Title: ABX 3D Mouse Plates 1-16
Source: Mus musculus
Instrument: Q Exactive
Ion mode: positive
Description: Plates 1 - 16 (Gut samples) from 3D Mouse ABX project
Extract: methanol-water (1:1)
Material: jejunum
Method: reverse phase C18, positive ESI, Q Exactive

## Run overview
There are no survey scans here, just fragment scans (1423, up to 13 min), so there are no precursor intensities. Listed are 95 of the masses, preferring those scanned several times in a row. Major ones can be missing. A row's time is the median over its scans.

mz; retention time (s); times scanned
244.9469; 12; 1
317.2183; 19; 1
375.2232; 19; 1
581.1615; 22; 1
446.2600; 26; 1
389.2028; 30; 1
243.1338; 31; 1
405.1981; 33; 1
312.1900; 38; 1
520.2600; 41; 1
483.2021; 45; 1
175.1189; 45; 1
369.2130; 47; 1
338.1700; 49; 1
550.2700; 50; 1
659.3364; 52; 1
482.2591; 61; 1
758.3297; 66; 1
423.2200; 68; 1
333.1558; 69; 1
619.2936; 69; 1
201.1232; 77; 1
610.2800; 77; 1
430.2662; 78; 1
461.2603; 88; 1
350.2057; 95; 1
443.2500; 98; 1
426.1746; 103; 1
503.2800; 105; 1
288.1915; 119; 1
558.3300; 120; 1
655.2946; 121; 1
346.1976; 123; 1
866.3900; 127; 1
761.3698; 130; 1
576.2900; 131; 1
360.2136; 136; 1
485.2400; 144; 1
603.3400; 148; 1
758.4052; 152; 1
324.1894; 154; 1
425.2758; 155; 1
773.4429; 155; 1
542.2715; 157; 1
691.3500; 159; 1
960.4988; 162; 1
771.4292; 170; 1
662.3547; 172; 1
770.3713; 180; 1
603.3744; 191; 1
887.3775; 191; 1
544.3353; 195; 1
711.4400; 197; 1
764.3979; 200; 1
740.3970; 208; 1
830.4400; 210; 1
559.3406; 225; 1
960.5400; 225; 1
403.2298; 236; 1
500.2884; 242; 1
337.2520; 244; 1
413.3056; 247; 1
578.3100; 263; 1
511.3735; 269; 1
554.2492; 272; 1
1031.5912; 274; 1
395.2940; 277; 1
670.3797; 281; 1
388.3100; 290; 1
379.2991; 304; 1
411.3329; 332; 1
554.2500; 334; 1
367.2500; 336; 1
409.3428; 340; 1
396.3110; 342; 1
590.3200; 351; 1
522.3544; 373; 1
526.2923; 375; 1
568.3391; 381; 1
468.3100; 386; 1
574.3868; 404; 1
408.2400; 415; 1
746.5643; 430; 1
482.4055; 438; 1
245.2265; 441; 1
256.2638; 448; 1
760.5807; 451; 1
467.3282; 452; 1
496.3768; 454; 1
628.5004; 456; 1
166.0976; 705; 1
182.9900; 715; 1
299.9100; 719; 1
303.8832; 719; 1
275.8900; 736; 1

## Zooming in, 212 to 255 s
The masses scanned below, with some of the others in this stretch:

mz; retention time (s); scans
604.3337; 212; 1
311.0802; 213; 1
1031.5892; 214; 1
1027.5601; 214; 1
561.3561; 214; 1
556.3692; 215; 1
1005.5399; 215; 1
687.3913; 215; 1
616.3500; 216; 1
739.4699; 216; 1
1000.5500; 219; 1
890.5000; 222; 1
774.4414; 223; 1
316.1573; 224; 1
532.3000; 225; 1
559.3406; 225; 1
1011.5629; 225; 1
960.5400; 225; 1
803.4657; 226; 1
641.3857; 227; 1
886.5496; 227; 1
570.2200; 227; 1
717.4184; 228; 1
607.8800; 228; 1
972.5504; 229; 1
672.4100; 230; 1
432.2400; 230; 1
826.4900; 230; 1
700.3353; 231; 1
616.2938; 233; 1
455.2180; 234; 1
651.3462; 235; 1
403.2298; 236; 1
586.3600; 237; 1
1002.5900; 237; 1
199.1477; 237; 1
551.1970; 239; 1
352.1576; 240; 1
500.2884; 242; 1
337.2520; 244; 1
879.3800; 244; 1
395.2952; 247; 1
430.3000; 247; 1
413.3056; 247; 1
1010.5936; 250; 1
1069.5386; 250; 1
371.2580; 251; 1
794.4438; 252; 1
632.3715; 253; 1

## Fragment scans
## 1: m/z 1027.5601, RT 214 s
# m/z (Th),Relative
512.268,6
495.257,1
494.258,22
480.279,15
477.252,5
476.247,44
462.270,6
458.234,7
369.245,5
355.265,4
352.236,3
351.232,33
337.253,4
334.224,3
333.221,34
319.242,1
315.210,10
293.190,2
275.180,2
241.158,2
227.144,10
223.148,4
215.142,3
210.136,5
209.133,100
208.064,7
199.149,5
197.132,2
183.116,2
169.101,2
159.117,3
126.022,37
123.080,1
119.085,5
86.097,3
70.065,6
Tentative composition C52H87N2O14S2+. Estimated probability 0.55.
Peak formulas, by exact mass: 476.247 C26H38NO5S+; 458.234 C29H32NO4+; 369.245 C21H37O3S+; 227.144 C16H19O+; 208.064 C7H14NO4S+; 199.149 C15H19+; 126.022 C2H8NO3S+; 119.085 C9H11+; 70.065 C4H8N+

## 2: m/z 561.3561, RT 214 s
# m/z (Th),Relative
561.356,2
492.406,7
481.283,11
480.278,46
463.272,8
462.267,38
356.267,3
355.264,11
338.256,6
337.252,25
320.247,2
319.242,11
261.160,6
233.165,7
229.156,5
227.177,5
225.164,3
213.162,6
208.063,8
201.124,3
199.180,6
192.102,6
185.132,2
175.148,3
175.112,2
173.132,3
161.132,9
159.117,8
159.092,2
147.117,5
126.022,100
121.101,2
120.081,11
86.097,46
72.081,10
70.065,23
Tentative composition C28H53N2O7S+. Estimated probability 0.68. Class: Steroids and steroid derivatives.
Candidates for C28H49NO7S [M+NH4]+, with the chance of each: CCC1C(O)C2C3CCC(C(C)CCC(=O)NCCS(=O)(=O)O)C3(C)CC(O)C2C2(C)CCC(O)CC12, p=0.10; COC1(OC)CCC2(C)C(CC(O)C3C2CCC2(C)C(C(C)CCC(=O)NCCS(=O)(=O)O)CCC32)C1 (in silico), p=0.06; something else, p=0.84
Peak formulas, by exact mass: 561.356 precursor; 480.278 C26H42NO5S+; 462.267 C26H40NO4S+; 337.252 C16H37N2O3S+; 319.242 C16H35N2O2S+; 261.160 C15H21N2O2+; 233.165 C14H21N2O+; 208.063 C7H14NO4S+; 199.180 C11H23N2O+; 192.102 C11H14NO2+; 161.132 C12H17+; 159.117 C12H15+; 147.117 C11H15+; 126.022 C2H8NO3S+; 120.081 C8H10N+; 86.097 C5H12N+; 72.081 C4H10N+; 70.065 C4H8N+

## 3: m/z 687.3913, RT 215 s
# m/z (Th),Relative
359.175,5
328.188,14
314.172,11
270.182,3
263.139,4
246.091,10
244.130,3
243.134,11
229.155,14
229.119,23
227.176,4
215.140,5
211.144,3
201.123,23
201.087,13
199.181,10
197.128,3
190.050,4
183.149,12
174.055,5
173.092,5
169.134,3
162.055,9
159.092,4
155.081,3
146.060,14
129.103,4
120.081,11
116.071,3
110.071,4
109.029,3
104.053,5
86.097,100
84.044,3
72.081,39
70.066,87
Composition C31H55N6O11+; not identified further. A better scan would help confirm this. Estimated probability 0.92.
Peak formulas, by exact mass: 359.175 C23H23N2O2+; 314.172 C14H24N3O5+; 246.091 C17H12NO+; 229.155 C11H21N2O3+; 229.119 C10H17N2O4+; 215.140 C10H19N2O3+; 201.123 C9H17N2O3+; 201.087 C8H13N2O4+; 199.181 C11H23N2O+; 183.149 C10H19N2O+; 174.055 C10H8NO2+; 173.092 C7H13N2O3+; 162.055 C9H8NO2+; 159.092 C10H11N2+; 146.060 C9H8NO+; 120.081 C8H10N+; 110.071 C5H8N3+; 86.097 C5H12N+; 72.081 C4H10N+; 70.066 C4H8N+

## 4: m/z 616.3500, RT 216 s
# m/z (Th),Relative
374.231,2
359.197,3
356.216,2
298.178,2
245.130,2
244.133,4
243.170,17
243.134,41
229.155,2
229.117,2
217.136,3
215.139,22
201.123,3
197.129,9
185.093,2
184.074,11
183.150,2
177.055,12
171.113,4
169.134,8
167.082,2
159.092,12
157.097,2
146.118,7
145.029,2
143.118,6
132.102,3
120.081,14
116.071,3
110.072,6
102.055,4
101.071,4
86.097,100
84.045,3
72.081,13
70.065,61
Fragments with one fitting formula: 169.134 C9H17N2O+, 159.092 C10H11N2+, 146.118 C7H16NO2+, 143.118 C7H15N2O+, 120.081 C8H10N+, 110.072 C5H8N3+, 86.097 C5H12N+, 72.081 C4H10N+, 70.065 C4H8N+. Commonly read as 70.065 (proline immonium), though other structures fit.

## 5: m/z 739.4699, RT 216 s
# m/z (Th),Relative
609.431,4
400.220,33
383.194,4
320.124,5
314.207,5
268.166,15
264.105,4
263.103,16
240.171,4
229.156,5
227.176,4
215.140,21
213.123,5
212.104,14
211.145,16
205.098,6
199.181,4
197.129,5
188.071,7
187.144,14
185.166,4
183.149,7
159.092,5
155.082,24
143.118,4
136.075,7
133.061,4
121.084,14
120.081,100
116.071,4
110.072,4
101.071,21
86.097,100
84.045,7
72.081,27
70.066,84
Fragments with one fitting formula: 155.082 C7H11N2O2+, 120.081 C8H10N+, 101.071 C4H9N2O+, 86.097 C5H12N+, 84.045 C4H6NO+, 72.081 C4H10N+, 70.066 C4H8N+. Commonly read as 120.081 (phenylalanine immonium), 86.097 (leucine or isoleucine immonium), 70.066 (proline immonium), though other structures fit.

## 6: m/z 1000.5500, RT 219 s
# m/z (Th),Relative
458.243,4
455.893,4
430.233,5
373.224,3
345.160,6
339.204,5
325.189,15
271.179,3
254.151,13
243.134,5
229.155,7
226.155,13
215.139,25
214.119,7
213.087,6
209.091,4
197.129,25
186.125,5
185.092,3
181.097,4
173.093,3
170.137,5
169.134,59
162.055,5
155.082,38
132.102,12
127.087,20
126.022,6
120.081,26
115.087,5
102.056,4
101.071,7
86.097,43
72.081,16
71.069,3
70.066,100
Fragments with one fitting formula: 169.134 C9H17N2O+, 155.082 C7H11N2O2+, 132.102 C6H14NO2+, 127.087 C6H11N2O+, 120.081 C8H10N+, 101.071 C4H9N2O+, 86.097 C5H12N+, 72.081 C4H10N+, 70.066 C4H8N+. Commonly read as 120.081 (phenylalanine immonium), 86.097 (leucine or isoleucine immonium), 70.066 (proline immonium), though other structures fit.

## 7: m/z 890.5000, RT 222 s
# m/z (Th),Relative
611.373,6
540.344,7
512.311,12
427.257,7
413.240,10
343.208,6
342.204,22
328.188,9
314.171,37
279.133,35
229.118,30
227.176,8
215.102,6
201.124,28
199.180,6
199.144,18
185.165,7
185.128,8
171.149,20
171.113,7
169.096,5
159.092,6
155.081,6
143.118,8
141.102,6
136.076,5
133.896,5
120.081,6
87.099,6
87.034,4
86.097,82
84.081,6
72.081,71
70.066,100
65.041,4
Fragments with one fitting formula: 171.149 C9H19N2O+, 171.113 C8H15N2O2+, 159.092 C10H11N2+, 143.118 C7H15N2O+, 136.076 C8H10NO+, 120.081 C8H10N+, 86.097 C5H12N+, 84.081 C5H10N+, 72.081 C4H10N+, 70.066 C4H8N+. Commonly read as 86.097 (leucine or isoleucine immonium), 70.066 (proline immonium), though other structures fit.

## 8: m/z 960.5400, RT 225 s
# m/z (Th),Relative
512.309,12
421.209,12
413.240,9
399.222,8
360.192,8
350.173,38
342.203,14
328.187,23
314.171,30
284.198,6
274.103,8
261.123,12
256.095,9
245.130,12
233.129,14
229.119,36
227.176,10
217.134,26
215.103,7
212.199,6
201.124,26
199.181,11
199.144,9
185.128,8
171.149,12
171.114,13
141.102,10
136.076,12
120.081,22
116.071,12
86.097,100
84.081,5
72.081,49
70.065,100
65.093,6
Fragments with one fitting formula: 171.149 C9H19N2O+, 141.102 C7H13N2O+, 136.076 C8H10NO+, 120.081 C8H10N+, 116.071 C5H10NO2+, 86.097 C5H12N+, 84.081 C5H10N+, 72.081 C4H10N+, 70.065 C4H8N+. Commonly read as 120.081 (phenylalanine immonium), 86.097 (leucine or isoleucine immonium), 70.065 (proline immonium), though other structures fit.

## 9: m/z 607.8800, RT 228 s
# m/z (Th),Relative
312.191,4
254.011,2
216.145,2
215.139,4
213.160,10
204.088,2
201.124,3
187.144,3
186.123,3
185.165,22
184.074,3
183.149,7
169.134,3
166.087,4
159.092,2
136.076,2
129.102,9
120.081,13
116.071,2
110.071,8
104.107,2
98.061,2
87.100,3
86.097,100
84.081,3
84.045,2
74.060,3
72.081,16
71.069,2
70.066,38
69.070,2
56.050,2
Fragments with one fitting formula: 120.081 C8H10N+, 110.071 C5H8N3+, 86.097 C5H12N+, 72.081 C4H10N+, 70.066 C4H8N+. Commonly read as 70.066 (proline immonium), though other structures fit.

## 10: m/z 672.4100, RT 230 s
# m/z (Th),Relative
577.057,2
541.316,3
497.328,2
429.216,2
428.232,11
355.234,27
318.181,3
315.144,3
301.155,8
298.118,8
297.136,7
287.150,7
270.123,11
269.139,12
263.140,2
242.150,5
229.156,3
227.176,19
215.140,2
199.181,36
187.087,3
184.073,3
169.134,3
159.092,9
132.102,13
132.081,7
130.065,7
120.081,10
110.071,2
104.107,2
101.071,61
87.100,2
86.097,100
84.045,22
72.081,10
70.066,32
Fragments with one fitting formula: 159.092 C10H11N2+, 132.102 C6H14NO2+, 132.081 C9H10N+, 130.065 C9H8N+, 120.081 C8H10N+, 101.071 C4H9N2O+, 86.097 C5H12N+, 84.045 C4H6NO+, 72.081 C4H10N+, 70.066 C4H8N+. Commonly read as 84.045 (glutamate or glutamine fragment), 70.066 (proline immonium), though other structures fit.

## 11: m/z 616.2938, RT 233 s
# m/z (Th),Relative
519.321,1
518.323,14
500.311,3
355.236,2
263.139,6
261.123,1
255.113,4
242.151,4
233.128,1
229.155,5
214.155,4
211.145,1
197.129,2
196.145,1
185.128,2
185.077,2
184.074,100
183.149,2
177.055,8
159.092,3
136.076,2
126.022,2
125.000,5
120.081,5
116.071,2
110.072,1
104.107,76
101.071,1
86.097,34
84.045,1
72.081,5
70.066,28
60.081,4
Fragments with one fitting formula: 120.081 C8H10N+, 104.107 C5H14NO+, 86.097 C5H12N+, 72.081 C4H10N+, 70.066 C4H8N+. Commonly read as 104.107 (choline), 70.066 (proline immonium), though other structures fit.

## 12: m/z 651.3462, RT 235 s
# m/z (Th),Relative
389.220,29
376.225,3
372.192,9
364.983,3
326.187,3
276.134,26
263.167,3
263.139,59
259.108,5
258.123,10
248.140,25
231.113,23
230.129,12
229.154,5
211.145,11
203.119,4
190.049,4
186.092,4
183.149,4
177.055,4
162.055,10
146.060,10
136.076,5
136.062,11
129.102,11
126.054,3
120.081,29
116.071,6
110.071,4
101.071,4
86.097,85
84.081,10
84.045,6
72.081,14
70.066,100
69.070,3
Likely formula C34H46N6O7 ([M+H]+, ion C34H47N6O7+). Estimated probability 0.79.
Peak formulas, by exact mass: 372.192 C20H26N3O4+; 276.134 C14H18N3O3+; 263.139 C14H19N2O3+; 259.108 C14H15N2O3+; 258.123 C14H16N3O2+; 248.140 C13H18N3O2+; 231.113 C13H15N2O2+; 230.129 C13H16N3O+; 229.154 C11H21N2O3+; 211.145 C11H19N2O2+; 190.049 C10H8NO3+; 186.092 C12H12NO+; 183.149 C10H19N2O+; 162.055 C9H8NO2+; 146.060 C9H8NO+; 136.076 C8H10NO+; 136.062 C5H6N5+; 120.081 C8H10N+; 116.071 C5H10NO2+; 110.071 C5H8N3+; 101.071 C4H9N2O+; 86.097 C5H12N+; 84.081 C5H10N+; 84.045 C4H6NO+; 72.081 C4H10N+; 70.066 C4H8N+

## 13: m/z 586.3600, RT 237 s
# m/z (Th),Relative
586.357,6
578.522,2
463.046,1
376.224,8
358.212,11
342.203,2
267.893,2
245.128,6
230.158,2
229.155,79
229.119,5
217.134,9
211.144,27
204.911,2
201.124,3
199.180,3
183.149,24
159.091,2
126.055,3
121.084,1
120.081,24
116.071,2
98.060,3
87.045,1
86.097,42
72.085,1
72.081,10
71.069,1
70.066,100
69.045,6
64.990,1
Likely formula C31H47N5O6 ([M+H]+, ion C31H48N5O6+). Estimated probability 0.99.
Peak formulas, by exact mass: 586.357 precursor; 376.224 C20H30N3O4+; 358.212 C20H28N3O3+; 245.128 C14H17N2O2+; 229.155 C11H21N2O3+; 229.119 C10H17N2O4+; 217.134 C13H17N2O+; 211.144 C11H19N2O2+; 183.149 C10H19N2O+; 120.081 C8H10N+; 86.097 C5H12N+; 72.081 C4H10N+; 70.066 C4H8N+; 69.045 C3H5N2+

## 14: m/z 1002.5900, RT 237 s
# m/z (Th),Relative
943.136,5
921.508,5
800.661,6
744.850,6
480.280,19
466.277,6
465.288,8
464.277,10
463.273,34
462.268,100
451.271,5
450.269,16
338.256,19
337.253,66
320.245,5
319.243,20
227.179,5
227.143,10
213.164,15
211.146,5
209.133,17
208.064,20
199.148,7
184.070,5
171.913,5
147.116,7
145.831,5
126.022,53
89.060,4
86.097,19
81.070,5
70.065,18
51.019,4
Fragments with one fitting formula: 147.116 C11H15+, 86.097 C5H12N+, 81.070 C6H9+, 70.065 C4H8N+. Commonly read as 86.097 (leucine or isoleucine immonium), 70.065 (proline immonium), though other structures fit.

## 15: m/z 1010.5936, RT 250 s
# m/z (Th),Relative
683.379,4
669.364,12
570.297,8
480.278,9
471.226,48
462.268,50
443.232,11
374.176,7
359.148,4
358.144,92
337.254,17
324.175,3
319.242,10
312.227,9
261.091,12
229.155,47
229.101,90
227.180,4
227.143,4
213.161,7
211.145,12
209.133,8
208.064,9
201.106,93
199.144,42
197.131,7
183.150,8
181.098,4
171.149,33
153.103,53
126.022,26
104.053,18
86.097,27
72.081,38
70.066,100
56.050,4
Fragments with one fitting formula: 153.103 C8H13N2O+, 86.097 C5H12N+, 72.081 C4H10N+, 70.066 C4H8N+. Commonly read as 86.097 (leucine or isoleucine immonium), 70.066 (proline immonium), though other structures fit.

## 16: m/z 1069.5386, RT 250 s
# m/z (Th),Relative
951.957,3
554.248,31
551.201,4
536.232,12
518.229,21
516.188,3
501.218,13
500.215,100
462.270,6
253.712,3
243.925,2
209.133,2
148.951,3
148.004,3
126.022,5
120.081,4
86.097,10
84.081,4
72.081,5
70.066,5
Fragments with one fitting formula: 86.097 C5H12N+, 70.066 C4H8N+.

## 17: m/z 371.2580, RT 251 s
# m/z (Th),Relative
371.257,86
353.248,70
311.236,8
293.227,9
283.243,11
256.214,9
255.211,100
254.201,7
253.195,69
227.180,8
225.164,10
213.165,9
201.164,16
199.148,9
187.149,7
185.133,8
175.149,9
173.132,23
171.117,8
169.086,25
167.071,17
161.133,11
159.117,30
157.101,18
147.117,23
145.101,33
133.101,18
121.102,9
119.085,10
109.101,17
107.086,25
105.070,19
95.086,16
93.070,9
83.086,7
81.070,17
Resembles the [M+H-2H2O]+ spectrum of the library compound (CC(C(O)CC(=O)O)C1CCC2C3C(O)CC4CC(O)CCC4(C)C3CCC12C, m/z 373.2737); the precursor differs by -H2. Ion formula C24H35O3+. The link is tentative.
Peak formulas, by exact mass: 371.257 precursor; 353.248 C24H33O2+; 311.236 C22H31O+; 293.227 C22H29+; 283.243 C21H31+; 255.211 C19H27+; 253.195 C19H25+; 227.180 C17H23+; 225.164 C17H21+; 213.165 C16H21+; 201.164 C15H21+; 199.148 C15H19+; 187.149 C14H19+; 185.133 C14H17+; 175.149 C13H19+; 173.132 C13H17+; 171.117 C13H15+; 169.086 C9H13O3+; 167.071 C9H11O3+; 161.133 C12H17+; 159.117 C12H15+; 157.101 C12H13+; 147.117 C11H15+; 145.101 C11H13+; 133.101 C10H13+; 121.102 C9H13+; 119.085 C9H11+; 109.101 C8H13+; 107.086 C8H11+; 105.070 C8H9+; 95.086 C7H11+; 93.070 C7H9+

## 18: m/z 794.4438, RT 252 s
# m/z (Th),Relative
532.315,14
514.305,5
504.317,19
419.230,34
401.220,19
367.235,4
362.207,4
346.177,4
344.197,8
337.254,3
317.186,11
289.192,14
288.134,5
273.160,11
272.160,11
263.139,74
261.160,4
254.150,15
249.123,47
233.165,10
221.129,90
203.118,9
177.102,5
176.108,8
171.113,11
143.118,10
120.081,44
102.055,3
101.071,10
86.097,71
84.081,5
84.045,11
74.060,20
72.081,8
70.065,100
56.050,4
Tentative composition C36H68N5O10S2+. This ion alone may not settle the call. Estimated probability 0.53.
Peak formulas, by exact mass: 317.186 C18H25N2O3+; 289.192 C17H25N2O2+; 273.160 C16H21N2O2+; 272.160 C12H22N3O4+; 263.139 C14H19N2O3+; 261.160 C15H21N2O2+; 254.150 C12H20N3O3+; 249.123 C13H17N2O3+; 233.165 C14H21N2O+; 221.129 C12H17N2O2+; 203.118 C12H15N2O+; 177.102 C10H13N2O+; 176.108 C11H14NO+; 171.113 C8H15N2O2+; 143.118 C7H15N2O+; 120.081 C8H10N+; 101.071 C4H9N2O+; 86.097 C5H12N+; 84.081 C5H10N+; 84.045 C4H6NO+; 74.060 C3H8NO+; 72.081 C4H10N+; 70.065 C4H8N+

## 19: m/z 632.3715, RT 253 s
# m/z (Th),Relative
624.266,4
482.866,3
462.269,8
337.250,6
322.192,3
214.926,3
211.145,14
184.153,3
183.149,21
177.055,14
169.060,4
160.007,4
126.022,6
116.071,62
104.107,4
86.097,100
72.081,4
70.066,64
Fragments with one fitting formula: 116.071 C5H10NO2+, 86.097 C5H12N+, 70.066 C4H8N+. Commonly read as 86.097 (leucine or isoleucine immonium), 70.066 (proline immonium), though other structures fit.

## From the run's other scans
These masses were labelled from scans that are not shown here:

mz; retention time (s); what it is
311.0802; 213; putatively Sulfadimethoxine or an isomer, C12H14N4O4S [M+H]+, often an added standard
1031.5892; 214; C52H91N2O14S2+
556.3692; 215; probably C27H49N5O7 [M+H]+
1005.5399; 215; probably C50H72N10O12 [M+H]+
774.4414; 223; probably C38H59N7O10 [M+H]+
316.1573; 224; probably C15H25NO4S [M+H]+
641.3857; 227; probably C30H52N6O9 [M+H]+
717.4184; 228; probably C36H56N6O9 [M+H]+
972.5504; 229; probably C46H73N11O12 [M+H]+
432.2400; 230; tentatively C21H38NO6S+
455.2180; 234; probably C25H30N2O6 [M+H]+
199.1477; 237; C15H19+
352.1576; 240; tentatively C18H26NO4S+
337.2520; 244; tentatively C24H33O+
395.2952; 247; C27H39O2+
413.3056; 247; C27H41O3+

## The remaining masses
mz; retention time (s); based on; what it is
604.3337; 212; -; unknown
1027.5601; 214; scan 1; tentatively C52H87N2O14S2+
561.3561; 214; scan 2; tentatively C28H53N2O7S+
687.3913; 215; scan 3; probably C31H55N6O11+
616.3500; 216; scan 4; unknown
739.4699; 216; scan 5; unknown
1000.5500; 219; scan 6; unknown
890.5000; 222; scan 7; unknown
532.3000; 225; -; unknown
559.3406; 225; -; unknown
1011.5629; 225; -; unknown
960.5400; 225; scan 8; unknown
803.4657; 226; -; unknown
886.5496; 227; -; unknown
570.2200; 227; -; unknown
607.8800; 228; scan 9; unknown
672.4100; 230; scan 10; unknown
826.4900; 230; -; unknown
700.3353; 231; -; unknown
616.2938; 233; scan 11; unknown
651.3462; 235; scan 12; probably C34H46N6O7 [M+H]+
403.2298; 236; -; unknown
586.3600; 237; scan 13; probably C31H47N5O6 [M+H]+
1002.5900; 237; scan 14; unknown
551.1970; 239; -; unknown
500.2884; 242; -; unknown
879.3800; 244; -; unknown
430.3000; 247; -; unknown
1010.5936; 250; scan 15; unknown
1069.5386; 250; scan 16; unknown
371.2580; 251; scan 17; C24H35O3+
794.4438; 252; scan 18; tentatively C36H68N5O10S2+
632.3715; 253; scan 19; unknown